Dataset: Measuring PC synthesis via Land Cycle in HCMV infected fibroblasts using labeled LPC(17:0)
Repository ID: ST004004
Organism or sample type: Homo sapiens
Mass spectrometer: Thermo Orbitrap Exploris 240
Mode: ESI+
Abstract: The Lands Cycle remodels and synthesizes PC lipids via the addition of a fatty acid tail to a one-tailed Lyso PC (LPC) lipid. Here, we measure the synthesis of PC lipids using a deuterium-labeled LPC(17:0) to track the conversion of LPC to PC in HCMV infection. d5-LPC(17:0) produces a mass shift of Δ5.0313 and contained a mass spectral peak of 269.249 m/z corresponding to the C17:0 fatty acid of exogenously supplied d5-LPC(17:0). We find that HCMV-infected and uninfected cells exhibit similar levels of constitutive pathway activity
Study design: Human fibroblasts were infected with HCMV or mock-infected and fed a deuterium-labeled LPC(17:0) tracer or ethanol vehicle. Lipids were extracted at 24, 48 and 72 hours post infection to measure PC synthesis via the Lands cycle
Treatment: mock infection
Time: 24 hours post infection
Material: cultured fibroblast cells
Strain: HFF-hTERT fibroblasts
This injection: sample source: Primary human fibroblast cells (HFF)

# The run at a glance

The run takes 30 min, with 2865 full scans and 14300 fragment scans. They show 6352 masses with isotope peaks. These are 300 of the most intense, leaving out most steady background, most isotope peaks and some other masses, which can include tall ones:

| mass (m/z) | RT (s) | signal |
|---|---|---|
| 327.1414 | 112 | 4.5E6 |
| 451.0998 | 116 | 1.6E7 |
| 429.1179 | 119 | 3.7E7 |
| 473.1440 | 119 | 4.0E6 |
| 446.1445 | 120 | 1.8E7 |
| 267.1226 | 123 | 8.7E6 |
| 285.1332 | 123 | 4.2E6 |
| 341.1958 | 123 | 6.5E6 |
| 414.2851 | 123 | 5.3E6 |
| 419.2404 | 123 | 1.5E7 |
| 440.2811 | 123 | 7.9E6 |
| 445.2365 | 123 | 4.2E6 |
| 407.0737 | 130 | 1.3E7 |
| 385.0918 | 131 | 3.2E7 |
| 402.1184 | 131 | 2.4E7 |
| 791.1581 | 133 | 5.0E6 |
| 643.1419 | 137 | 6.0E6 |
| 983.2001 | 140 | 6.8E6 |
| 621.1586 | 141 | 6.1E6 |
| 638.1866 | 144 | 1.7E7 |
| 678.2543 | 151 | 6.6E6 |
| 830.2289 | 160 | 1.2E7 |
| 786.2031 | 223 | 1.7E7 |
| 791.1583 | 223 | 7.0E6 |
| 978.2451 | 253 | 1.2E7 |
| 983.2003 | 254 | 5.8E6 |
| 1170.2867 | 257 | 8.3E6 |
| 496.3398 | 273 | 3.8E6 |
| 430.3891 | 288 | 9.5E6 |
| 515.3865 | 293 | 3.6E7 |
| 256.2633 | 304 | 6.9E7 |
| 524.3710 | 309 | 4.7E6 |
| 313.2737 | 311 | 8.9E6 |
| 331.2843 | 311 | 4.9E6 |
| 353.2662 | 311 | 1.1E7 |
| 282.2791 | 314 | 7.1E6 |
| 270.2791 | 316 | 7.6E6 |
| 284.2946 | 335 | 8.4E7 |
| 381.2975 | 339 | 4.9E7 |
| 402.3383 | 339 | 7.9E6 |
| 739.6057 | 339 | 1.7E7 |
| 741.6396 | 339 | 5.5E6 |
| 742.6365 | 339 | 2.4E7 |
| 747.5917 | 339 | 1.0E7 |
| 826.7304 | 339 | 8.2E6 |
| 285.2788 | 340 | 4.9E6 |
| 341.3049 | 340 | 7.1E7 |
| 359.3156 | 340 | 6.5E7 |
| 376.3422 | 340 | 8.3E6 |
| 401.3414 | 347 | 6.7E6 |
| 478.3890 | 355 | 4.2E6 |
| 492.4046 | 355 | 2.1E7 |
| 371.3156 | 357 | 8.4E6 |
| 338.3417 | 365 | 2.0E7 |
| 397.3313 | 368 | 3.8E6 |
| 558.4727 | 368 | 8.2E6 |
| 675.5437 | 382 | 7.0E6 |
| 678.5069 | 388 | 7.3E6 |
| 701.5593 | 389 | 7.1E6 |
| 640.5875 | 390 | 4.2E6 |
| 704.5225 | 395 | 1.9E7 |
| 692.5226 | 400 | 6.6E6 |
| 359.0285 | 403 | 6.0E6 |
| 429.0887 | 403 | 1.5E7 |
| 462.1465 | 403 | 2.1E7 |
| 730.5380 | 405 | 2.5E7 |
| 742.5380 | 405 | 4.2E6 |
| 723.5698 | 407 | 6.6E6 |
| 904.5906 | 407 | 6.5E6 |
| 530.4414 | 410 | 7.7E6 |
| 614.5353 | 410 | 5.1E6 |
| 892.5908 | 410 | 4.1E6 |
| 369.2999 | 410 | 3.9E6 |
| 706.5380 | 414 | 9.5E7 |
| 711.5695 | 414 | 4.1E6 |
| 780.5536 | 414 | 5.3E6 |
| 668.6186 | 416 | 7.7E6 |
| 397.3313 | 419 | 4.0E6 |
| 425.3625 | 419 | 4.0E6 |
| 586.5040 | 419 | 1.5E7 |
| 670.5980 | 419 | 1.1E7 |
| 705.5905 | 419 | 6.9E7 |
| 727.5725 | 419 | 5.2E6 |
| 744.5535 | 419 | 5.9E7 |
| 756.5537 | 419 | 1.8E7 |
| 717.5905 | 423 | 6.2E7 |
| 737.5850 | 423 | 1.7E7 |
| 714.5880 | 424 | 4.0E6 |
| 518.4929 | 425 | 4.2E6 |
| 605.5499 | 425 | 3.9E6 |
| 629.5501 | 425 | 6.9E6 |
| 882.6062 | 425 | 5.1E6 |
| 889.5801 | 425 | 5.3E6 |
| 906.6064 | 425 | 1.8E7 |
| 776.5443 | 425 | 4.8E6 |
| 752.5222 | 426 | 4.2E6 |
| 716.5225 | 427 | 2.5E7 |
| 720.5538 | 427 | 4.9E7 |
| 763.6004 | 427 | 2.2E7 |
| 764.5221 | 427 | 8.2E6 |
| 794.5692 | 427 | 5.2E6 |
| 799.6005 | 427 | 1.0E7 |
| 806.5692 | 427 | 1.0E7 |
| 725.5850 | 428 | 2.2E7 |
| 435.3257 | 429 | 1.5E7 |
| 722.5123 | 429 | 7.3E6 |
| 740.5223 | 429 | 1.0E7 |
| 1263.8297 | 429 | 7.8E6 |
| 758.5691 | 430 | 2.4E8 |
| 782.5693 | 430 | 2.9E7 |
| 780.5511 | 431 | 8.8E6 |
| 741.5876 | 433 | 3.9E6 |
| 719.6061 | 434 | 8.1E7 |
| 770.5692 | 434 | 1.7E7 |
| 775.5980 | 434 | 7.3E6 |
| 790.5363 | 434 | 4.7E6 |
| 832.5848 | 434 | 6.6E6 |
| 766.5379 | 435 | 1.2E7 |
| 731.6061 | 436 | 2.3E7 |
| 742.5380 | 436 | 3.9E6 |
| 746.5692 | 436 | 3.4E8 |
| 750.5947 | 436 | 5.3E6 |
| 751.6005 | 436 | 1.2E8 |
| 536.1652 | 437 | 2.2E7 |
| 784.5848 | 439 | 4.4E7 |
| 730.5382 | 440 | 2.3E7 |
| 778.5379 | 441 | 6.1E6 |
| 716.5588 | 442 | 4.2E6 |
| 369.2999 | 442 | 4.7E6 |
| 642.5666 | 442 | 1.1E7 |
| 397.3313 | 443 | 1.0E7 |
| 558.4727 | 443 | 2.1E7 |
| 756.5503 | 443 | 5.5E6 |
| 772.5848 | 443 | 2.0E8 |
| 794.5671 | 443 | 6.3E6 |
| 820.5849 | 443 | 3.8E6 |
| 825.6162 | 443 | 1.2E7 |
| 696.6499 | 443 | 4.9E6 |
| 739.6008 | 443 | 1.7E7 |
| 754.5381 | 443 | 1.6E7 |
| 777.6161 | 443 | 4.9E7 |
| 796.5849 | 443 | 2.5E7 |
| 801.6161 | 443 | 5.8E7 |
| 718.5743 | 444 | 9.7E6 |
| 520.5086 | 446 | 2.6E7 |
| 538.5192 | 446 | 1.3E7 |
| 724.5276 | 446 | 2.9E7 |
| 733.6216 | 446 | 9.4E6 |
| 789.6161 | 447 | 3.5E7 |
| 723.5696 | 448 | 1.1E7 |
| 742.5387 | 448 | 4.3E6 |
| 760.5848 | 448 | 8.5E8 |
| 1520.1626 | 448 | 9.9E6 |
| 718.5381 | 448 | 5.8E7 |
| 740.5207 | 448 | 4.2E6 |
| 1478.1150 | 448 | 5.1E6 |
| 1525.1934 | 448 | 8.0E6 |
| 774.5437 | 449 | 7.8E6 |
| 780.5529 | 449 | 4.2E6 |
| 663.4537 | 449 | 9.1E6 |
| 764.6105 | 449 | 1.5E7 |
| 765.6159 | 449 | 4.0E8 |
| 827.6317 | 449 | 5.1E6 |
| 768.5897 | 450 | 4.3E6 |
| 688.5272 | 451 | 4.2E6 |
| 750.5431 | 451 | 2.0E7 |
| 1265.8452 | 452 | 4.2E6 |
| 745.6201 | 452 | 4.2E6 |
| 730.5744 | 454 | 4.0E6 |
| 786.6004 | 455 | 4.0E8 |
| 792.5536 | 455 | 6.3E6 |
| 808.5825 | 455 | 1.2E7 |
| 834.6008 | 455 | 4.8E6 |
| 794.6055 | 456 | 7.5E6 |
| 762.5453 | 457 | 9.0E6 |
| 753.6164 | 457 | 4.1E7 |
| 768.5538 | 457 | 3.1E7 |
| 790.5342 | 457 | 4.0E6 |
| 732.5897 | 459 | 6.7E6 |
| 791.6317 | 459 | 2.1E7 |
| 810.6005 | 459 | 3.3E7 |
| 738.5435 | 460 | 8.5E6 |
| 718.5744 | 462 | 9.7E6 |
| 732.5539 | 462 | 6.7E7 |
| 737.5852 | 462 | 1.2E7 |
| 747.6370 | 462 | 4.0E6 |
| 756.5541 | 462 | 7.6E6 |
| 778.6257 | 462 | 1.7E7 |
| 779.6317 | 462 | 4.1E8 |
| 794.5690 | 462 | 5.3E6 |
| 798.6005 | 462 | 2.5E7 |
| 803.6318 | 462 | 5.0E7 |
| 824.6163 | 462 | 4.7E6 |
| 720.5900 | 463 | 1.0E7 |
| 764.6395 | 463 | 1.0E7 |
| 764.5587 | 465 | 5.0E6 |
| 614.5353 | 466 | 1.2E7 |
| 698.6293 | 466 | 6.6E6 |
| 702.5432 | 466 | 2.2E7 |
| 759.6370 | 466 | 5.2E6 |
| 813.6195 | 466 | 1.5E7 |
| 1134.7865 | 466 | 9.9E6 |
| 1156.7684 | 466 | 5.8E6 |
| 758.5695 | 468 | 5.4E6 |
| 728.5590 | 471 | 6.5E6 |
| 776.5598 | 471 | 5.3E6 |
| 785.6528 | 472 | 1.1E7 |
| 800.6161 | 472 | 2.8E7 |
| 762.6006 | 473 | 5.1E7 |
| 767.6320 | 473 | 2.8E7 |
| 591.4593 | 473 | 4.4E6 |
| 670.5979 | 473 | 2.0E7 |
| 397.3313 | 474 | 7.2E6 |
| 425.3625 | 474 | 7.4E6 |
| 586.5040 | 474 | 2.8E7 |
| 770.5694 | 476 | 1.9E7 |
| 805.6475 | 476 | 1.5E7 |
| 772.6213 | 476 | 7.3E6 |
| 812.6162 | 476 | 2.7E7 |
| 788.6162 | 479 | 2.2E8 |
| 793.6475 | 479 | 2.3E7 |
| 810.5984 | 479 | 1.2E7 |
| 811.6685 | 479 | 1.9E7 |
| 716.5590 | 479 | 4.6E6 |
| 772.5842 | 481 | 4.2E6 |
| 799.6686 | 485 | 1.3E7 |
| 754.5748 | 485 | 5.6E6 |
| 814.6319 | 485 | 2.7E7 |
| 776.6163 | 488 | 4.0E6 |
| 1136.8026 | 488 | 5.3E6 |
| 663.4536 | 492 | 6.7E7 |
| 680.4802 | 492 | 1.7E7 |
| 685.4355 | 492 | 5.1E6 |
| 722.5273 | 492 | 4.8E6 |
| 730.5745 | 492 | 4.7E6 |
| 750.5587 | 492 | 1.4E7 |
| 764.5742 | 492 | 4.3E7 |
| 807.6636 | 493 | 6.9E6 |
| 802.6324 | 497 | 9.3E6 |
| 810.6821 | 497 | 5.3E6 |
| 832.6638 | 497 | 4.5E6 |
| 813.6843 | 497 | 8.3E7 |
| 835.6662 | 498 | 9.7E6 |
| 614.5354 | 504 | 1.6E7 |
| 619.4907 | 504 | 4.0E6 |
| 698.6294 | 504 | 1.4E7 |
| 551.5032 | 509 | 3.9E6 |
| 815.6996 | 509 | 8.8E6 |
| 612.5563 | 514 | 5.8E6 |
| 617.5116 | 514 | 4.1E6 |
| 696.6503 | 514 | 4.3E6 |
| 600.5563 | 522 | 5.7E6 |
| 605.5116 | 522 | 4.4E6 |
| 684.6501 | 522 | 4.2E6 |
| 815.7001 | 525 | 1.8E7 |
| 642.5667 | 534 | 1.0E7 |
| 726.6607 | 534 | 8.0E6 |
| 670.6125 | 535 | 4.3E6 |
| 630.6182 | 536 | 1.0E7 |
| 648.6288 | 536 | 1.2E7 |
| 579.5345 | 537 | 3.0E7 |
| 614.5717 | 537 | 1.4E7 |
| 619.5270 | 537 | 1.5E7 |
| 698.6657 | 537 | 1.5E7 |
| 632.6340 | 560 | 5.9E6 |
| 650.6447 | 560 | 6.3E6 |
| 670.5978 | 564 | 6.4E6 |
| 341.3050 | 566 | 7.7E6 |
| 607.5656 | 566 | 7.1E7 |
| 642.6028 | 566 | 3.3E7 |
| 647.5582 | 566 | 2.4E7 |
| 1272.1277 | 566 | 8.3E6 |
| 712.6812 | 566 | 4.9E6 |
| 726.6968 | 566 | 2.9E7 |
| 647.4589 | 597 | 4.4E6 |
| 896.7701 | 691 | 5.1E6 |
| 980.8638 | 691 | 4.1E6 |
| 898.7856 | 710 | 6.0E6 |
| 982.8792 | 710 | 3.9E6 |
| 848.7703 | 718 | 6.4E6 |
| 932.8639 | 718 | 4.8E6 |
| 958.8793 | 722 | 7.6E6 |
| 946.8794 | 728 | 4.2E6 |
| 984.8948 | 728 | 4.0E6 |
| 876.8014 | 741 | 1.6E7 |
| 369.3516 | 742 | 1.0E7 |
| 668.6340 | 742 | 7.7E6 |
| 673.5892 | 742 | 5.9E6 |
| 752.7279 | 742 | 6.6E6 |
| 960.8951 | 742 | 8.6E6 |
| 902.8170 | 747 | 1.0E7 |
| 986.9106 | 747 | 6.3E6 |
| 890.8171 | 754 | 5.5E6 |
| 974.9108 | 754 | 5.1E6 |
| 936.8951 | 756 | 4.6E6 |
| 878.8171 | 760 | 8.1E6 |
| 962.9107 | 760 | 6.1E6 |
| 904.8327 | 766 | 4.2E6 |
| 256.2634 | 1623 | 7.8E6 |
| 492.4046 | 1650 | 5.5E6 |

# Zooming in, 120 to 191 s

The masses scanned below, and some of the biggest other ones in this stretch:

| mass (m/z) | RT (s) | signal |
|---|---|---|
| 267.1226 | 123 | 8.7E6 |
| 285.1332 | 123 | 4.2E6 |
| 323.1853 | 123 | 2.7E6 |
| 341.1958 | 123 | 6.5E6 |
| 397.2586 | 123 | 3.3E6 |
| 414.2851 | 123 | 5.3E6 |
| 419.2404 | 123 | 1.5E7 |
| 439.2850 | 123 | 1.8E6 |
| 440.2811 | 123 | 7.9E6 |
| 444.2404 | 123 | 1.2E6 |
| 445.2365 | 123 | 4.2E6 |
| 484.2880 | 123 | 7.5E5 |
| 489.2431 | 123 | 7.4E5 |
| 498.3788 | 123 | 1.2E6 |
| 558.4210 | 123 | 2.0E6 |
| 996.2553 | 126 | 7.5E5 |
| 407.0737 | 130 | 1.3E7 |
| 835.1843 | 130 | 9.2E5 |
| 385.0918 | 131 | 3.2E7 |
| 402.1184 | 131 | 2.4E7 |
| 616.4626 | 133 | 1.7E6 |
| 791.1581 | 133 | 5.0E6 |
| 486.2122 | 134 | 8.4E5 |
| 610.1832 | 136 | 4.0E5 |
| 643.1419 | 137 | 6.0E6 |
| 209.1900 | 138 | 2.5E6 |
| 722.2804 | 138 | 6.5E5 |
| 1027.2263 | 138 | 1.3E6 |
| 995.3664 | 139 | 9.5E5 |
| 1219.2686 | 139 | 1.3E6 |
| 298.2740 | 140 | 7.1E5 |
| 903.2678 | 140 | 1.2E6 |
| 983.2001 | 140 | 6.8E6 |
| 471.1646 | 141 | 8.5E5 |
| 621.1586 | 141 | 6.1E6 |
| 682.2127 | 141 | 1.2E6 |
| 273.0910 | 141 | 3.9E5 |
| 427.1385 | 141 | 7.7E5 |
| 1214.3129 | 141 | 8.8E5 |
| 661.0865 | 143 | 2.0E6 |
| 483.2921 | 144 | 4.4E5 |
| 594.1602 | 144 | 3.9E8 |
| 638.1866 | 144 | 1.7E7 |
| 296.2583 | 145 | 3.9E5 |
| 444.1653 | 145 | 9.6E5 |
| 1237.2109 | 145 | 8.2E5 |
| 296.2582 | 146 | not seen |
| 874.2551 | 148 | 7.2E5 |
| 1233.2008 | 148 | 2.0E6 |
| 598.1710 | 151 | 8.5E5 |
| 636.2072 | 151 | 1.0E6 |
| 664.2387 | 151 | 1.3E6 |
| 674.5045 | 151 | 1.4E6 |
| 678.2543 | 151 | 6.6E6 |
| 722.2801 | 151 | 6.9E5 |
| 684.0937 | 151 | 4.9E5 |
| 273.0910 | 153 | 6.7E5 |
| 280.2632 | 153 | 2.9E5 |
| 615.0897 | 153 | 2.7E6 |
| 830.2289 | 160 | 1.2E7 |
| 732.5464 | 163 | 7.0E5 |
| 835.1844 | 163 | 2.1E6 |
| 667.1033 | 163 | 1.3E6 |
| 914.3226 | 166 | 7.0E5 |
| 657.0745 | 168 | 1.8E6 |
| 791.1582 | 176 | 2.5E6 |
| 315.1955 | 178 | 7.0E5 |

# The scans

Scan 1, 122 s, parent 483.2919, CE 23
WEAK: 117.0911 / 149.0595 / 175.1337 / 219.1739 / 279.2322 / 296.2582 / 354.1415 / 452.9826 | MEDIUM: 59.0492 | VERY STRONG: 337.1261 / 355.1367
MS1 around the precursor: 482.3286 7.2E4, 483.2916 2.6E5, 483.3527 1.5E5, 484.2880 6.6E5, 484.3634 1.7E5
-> No confident match or formula.

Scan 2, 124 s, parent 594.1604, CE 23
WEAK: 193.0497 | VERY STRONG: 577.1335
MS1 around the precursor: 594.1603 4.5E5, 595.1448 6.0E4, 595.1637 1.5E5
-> Ion formula probably C30H28NO12+. Estimated probability 0.72.
Peak assignments:
  m/z 193.0497 C10H9O4+
  m/z 577.1335 C30H25O12+

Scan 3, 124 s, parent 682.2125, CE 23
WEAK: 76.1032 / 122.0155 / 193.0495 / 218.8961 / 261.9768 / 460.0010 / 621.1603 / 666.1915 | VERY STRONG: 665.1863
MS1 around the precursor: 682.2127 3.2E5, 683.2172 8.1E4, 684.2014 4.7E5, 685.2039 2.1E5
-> C30H37KN5O11+ fits the precursor's mass; [M+K]+ of C30H37N5O11. Structure not assigned.
Peak assignments:
  m/z 665.1863 C30H34KN4O11+

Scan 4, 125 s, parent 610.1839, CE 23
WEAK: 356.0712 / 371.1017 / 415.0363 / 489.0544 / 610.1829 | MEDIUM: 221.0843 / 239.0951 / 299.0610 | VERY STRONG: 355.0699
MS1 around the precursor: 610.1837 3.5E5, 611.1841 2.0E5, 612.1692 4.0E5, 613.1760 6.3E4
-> Likely siloxane background ion. Estimated probability 0.95.

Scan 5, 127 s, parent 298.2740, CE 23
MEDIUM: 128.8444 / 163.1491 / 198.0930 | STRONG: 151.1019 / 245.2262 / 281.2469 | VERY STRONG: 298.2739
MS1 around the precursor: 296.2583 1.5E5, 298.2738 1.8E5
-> The ion is C18H36NO2+.

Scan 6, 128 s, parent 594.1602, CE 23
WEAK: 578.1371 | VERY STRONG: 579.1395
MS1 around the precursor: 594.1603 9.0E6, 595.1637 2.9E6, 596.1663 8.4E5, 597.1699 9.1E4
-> Ion formula probably C30H28NO12+. A better scan would help confirm this.

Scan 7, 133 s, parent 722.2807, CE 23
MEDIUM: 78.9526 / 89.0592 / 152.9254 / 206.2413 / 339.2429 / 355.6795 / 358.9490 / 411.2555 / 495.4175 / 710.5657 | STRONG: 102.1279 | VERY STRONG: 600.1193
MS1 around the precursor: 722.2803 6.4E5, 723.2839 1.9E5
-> Not annotated.

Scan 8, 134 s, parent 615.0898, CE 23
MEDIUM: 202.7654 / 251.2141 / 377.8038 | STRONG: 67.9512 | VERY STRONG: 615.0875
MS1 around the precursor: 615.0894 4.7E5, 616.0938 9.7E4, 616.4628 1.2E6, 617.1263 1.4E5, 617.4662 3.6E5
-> Ion formula probably C30H24KO12+. This ion alone may not settle the call. Some main peaks are unassigned, so the spectrum may be mixed.

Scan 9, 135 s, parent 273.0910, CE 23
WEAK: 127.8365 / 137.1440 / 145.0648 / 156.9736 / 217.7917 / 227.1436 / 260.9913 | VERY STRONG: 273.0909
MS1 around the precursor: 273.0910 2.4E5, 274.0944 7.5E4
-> Ion formula probably C19H13O2+. A better scan would help confirm this.

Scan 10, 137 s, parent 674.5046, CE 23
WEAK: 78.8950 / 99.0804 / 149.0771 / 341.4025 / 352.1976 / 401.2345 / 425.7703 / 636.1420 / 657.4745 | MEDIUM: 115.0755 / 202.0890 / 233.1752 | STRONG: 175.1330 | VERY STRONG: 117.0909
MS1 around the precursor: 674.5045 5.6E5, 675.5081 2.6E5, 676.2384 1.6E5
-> [M+NH4]+ of C33H68O12; best candidate, uncertain: PPG (11), CC(O)COC(C)COC(C)COC(C)COC(C)COC(C)COC(C)COC(C)COC(C)COC(C)COC(C)CO. Estimated probability 0.69.
Peak assignments:
  m/z 99.0804 C6H11O+
  m/z 115.0755 C6H11O2+
  m/z 117.0909 C6H13O2+
  m/z 175.1330 C9H19O3+
  m/z 233.1752 C12H25O4+
Candidates for C33H68O12 [M+NH4]+, with the chance of each:
  PPG (11), CC(O)COC(C)COC(C)COC(C)COC(C)COC(C)COC(C)COC(C)COC(C)COC(C)COC(C)CO (0.69)
  other (0.31)

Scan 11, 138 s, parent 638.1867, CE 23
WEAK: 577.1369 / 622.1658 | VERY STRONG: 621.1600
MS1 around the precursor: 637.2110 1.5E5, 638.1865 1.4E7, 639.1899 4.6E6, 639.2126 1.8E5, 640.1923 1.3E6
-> Ion formula probably C32H32NO13+. Estimated probability 0.52.
Peak assignments:
  m/z 621.1600 C32H29O13+

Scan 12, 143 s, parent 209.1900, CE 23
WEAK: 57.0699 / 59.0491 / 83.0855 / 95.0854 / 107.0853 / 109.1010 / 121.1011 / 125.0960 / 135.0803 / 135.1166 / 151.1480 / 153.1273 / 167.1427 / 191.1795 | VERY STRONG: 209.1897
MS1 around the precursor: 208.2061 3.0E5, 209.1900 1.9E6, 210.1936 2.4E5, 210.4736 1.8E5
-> The ion is C14H25O+. Estimated probability 1.00.
Peak assignments:
  m/z 57.0699 C4H9+
  m/z 59.0491 C3H7O+
  m/z 83.0855 C6H11+
  m/z 95.0854 C7H11+
  m/z 107.0853 C8H11+
  m/z 109.1010 C8H13+
  m/z 121.1011 C9H13+
  m/z 125.0960 C8H13O+
  m/z 135.1166 C10H15+
  m/z 151.1480 C11H19+
  m/z 153.1273 C10H17O+
  m/z 167.1427 C11H19O+
  m/z 191.1795 C14H23+
  m/z 209.1897 C14H25O+ precursor

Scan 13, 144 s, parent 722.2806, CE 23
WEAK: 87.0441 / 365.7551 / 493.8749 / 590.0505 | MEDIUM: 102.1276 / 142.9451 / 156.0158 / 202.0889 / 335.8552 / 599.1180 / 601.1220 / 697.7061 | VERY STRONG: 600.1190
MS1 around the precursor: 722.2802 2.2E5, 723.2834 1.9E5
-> No confident match or formula.

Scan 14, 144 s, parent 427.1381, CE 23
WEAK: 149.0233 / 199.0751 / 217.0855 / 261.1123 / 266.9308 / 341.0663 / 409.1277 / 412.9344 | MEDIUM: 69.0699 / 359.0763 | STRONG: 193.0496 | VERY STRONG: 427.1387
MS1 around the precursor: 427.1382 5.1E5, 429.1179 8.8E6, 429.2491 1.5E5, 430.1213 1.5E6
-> Ion formula probably C23H23O8+. Estimated probability 0.83.
Peak assignments:
  m/z 69.0699 C5H9+
  m/z 149.0233 C8H5O3+
  m/z 193.0496 C10H9O4+
  m/z 217.0855 C13H13O3+
  m/z 261.1123 C15H17O4+
  m/z 341.0663 C18H13O7+
  m/z 359.0763 C18H15O8+
  m/z 409.1277 C23H21O7+
  m/z 427.1387 C23H23O8+ precursor

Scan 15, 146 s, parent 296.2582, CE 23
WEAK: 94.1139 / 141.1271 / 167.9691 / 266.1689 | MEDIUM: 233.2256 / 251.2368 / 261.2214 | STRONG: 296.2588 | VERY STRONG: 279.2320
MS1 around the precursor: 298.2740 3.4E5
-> The ion is C18H34NO2+. Estimated probability 1.00.
Peak assignments:
  m/z 141.1271 C9H17O+
  m/z 233.2256 C17H29+
  m/z 251.2368 C17H31O+
  m/z 261.2214 C18H29O+
  m/z 279.2320 C18H31O2+
  m/z 296.2588 C18H34NO2+ precursor

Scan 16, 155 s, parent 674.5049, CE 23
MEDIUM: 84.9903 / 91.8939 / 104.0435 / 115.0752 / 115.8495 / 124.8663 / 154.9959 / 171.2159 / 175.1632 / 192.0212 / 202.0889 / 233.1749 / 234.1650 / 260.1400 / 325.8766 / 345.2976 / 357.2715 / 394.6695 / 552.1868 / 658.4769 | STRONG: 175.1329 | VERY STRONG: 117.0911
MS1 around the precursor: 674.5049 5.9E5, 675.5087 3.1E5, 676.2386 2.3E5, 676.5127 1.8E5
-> Ion formula probably C33H72NO12+. A better scan would help confirm this.

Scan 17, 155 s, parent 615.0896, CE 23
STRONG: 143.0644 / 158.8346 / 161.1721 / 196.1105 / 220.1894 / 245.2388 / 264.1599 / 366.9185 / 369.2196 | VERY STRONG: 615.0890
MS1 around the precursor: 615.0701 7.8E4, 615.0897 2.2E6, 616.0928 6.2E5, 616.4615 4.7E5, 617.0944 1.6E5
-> Ion formula probably C30H24KO12+. This ion alone may not settle the call. Some main peaks are unassigned, so the spectrum may be mixed.

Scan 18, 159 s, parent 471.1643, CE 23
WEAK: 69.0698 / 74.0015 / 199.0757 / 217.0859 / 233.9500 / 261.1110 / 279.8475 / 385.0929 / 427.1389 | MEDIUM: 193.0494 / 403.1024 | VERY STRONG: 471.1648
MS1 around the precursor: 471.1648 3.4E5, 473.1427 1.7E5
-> Neutral losses: C5H8 to 403.1024.

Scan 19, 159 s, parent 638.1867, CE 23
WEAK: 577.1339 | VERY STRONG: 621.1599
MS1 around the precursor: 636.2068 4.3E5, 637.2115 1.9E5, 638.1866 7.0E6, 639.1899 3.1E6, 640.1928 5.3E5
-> Ion formula probably C32H32NO13+. Estimated probability 0.52.
Peak assignments:
  m/z 621.1599 C32H29O13+

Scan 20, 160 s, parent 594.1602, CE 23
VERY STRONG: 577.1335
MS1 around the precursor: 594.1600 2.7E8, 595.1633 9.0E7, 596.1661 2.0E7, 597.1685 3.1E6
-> Ion formula probably C30H28NO12+. Estimated probability 0.72.
Peak assignments:
  m/z 577.1335 C30H25O12+

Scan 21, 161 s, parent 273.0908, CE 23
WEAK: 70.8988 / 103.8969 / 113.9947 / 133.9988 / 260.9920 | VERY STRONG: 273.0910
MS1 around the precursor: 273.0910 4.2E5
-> Ion formula probably C19H13O2+. A better scan would help confirm this.

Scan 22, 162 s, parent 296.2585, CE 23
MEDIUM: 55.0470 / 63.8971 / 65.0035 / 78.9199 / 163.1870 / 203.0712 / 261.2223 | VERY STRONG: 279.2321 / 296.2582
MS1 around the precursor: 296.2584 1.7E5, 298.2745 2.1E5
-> The ion is C18H34NO2+.

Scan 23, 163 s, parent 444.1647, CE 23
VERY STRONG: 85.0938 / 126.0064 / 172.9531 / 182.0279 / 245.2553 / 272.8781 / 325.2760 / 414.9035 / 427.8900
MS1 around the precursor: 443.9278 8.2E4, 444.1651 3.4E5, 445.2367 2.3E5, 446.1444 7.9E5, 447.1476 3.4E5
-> Ion formula probably C23H26NO8+. This ion alone may not settle the call.

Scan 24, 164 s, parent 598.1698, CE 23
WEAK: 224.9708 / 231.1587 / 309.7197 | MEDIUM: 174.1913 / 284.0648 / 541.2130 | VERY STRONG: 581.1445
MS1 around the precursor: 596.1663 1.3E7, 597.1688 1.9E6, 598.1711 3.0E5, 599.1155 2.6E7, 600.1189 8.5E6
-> Candidate ion formulas, none certain: C30H34BrFN3O4+ 0.14.

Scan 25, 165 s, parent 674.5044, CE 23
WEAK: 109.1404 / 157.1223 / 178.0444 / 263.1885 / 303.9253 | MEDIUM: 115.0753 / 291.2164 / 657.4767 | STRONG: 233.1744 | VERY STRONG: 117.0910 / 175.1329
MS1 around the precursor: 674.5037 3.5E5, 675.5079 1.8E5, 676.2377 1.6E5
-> [M+NH4]+ of C33H68O12; best candidate, uncertain: PPG (11), CC(O)COC(C)COC(C)COC(C)COC(C)COC(C)COC(C)COC(C)COC(C)COC(C)COC(C)CO. Estimated probability 0.69. Class: Organooxygen compounds.
Peak assignments:
  m/z 115.0753 C6H11O2+
  m/z 117.0910 C6H13O2+
  m/z 157.1223 C9H17O2+
  m/z 175.1329 C9H19O3+
  m/z 233.1744 C12H25O4+
  m/z 291.2164 C15H31O5+
  m/z 657.4767 C33H69O12+
Candidates for C33H68O12 [M+NH4]+, with the chance of each:
  PPG (11), CC(O)COC(C)COC(C)COC(C)COC(C)COC(C)COC(C)COC(C)COC(C)COC(C)COC(C)CO (0.69)
  other (0.31)

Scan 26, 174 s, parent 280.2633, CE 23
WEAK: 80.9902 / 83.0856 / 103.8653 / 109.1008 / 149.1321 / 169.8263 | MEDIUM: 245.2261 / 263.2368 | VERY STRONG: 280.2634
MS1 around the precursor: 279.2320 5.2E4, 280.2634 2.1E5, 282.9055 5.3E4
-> The ion is C18H34NO+. Estimated probability 1.00. Class: Fatty Acyls.
Peak assignments:
  m/z 83.0856 C6H11+
  m/z 109.1008 C8H13+
  m/z 149.1321 C11H17+
  m/z 245.2261 C18H29+
  m/z 263.2368 C18H31O+
  m/z 280.2634 C18H34NO+ precursor

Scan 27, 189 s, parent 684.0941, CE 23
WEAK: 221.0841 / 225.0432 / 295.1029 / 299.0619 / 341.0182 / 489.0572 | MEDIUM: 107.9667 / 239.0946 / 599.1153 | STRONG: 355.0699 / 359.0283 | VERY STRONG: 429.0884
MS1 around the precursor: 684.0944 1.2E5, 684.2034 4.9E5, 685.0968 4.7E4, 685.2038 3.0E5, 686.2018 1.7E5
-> Likely siloxane background ion. Estimated probability 0.95. The spectrum may be mixed.

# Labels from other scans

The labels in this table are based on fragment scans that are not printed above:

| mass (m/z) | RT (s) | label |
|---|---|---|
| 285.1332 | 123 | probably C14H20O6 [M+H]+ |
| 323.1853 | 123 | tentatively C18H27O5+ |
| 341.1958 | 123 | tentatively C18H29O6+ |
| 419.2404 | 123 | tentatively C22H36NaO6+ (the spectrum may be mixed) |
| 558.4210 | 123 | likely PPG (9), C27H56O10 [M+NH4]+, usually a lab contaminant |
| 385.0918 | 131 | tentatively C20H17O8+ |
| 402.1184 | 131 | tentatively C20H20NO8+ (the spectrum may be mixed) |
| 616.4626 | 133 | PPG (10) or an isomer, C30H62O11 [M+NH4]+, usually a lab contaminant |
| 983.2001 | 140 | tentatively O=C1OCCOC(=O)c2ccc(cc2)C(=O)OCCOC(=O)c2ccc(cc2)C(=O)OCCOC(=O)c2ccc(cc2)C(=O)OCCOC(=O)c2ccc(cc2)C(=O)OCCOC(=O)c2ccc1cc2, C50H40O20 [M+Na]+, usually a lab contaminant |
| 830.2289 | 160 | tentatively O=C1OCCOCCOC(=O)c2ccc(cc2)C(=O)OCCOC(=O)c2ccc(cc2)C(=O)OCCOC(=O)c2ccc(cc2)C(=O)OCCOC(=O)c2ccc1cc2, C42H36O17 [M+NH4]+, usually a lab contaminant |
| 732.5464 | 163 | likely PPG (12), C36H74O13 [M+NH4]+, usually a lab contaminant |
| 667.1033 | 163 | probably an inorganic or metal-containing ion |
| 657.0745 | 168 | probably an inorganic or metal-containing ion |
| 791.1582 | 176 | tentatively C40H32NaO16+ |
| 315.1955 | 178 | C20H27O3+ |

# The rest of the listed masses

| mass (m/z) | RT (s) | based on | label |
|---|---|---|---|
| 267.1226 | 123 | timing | probably [M+H-H2O]+ of the molecule that gives 285.1332 (C14H20O6) |
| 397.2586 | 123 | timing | probably [M+H]+ of the molecule that gives 419.2404 (tentatively C22H36O6) |
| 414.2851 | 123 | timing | probably [M+NH4]+ of the molecule that gives 419.2404 (tentatively C22H36O6) |
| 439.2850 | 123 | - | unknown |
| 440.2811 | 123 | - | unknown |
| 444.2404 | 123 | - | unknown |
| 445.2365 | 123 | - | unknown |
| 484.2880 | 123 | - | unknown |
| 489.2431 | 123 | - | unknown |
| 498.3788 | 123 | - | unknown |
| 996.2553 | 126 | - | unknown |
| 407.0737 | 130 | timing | probably [M+Na]+ of the molecule that gives 385.0918 (tentatively C20H16O8) |
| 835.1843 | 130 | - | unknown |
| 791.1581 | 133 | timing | probably [2M+Na]+ of the molecule that gives 385.0918 (tentatively C20H16O8) |
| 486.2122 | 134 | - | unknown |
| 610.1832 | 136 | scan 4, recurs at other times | probably a siloxane background ion (perhaps background, or a peak's tail) |
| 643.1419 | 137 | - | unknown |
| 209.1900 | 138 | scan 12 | C14H25O+ |
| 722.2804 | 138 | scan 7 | unknown |
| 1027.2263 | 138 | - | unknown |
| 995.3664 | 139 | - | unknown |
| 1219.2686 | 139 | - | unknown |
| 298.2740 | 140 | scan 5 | probably C18H36NO2+ |
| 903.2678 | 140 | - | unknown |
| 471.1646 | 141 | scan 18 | unknown |
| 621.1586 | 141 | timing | probably an in-source fragment of the molecule that gives 638.1866 (tentatively C32H32NO13+) |
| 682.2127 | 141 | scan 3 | probably C30H37N5O11 [M+K]+ |
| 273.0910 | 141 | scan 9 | tentatively C19H13O2+ |
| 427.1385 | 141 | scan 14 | tentatively C23H23O8+ |
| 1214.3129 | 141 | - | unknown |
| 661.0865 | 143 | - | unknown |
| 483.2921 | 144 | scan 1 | unknown |
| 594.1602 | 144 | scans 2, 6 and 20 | tentatively C30H28NO12+ |
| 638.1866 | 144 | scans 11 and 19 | tentatively C32H32NO13+ |
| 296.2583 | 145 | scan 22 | probably C18H34NO2+ |
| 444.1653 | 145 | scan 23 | tentatively C23H26NO8+ |
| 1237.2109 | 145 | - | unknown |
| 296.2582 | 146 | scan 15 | C18H34NO2+ (not in the survey scan, so doubtful) |
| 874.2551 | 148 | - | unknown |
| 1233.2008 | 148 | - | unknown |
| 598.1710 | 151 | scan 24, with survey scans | probably an isotope peak of 594.1602 |
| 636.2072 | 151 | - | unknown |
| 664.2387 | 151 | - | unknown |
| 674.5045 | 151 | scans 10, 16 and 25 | tentatively PPG (11), C33H68O12 [M+NH4]+, usually a lab contaminant |
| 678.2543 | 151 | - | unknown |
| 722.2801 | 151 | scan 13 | unknown |
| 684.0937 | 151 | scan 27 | probably a siloxane background ion |
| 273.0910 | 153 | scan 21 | tentatively C19H13O2+ |
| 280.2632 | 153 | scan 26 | C18H34NO+ |
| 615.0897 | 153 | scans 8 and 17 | tentatively C30H24KO12+ (the spectrum may be mixed) |
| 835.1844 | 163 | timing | probably [M+Na]+ of the molecule that gives 830.2289 (C42H36O17), usually a lab contaminant |
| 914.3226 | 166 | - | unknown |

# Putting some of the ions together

- At 123 s, 2 masses probably come from one molecule, C14H20O6: 285.1332 [M+H]+ and 267.1226 [M+H-H2O]+.
- At 123 s, 3 masses probably come from one molecule, C22H36O6: 419.2404 [M+Na]+, 397.2586 [M+H]+ and 414.2851 [M+NH4]+.
- At 131 s, 3 masses probably come from one molecule, C20H16O8: 385.0918 [M+H]+, 407.0737 [M+Na]+ and 791.1581 [2M+Na]+.
- At 160 s, 2 masses probably come from one molecule, tentatively O=C1OCCOCCOC(=O)c2ccc(cc2)C(=O)OCCOC(=O)c2ccc(cc2)C(=O)OCCOC(=O)c2ccc(cc2)C(=O)OCCOC(=O)c2ccc1cc2 (C42H36O17), usually a lab contaminant: 830.2289 [M+NH4]+ and 835.1844 [M+Na]+.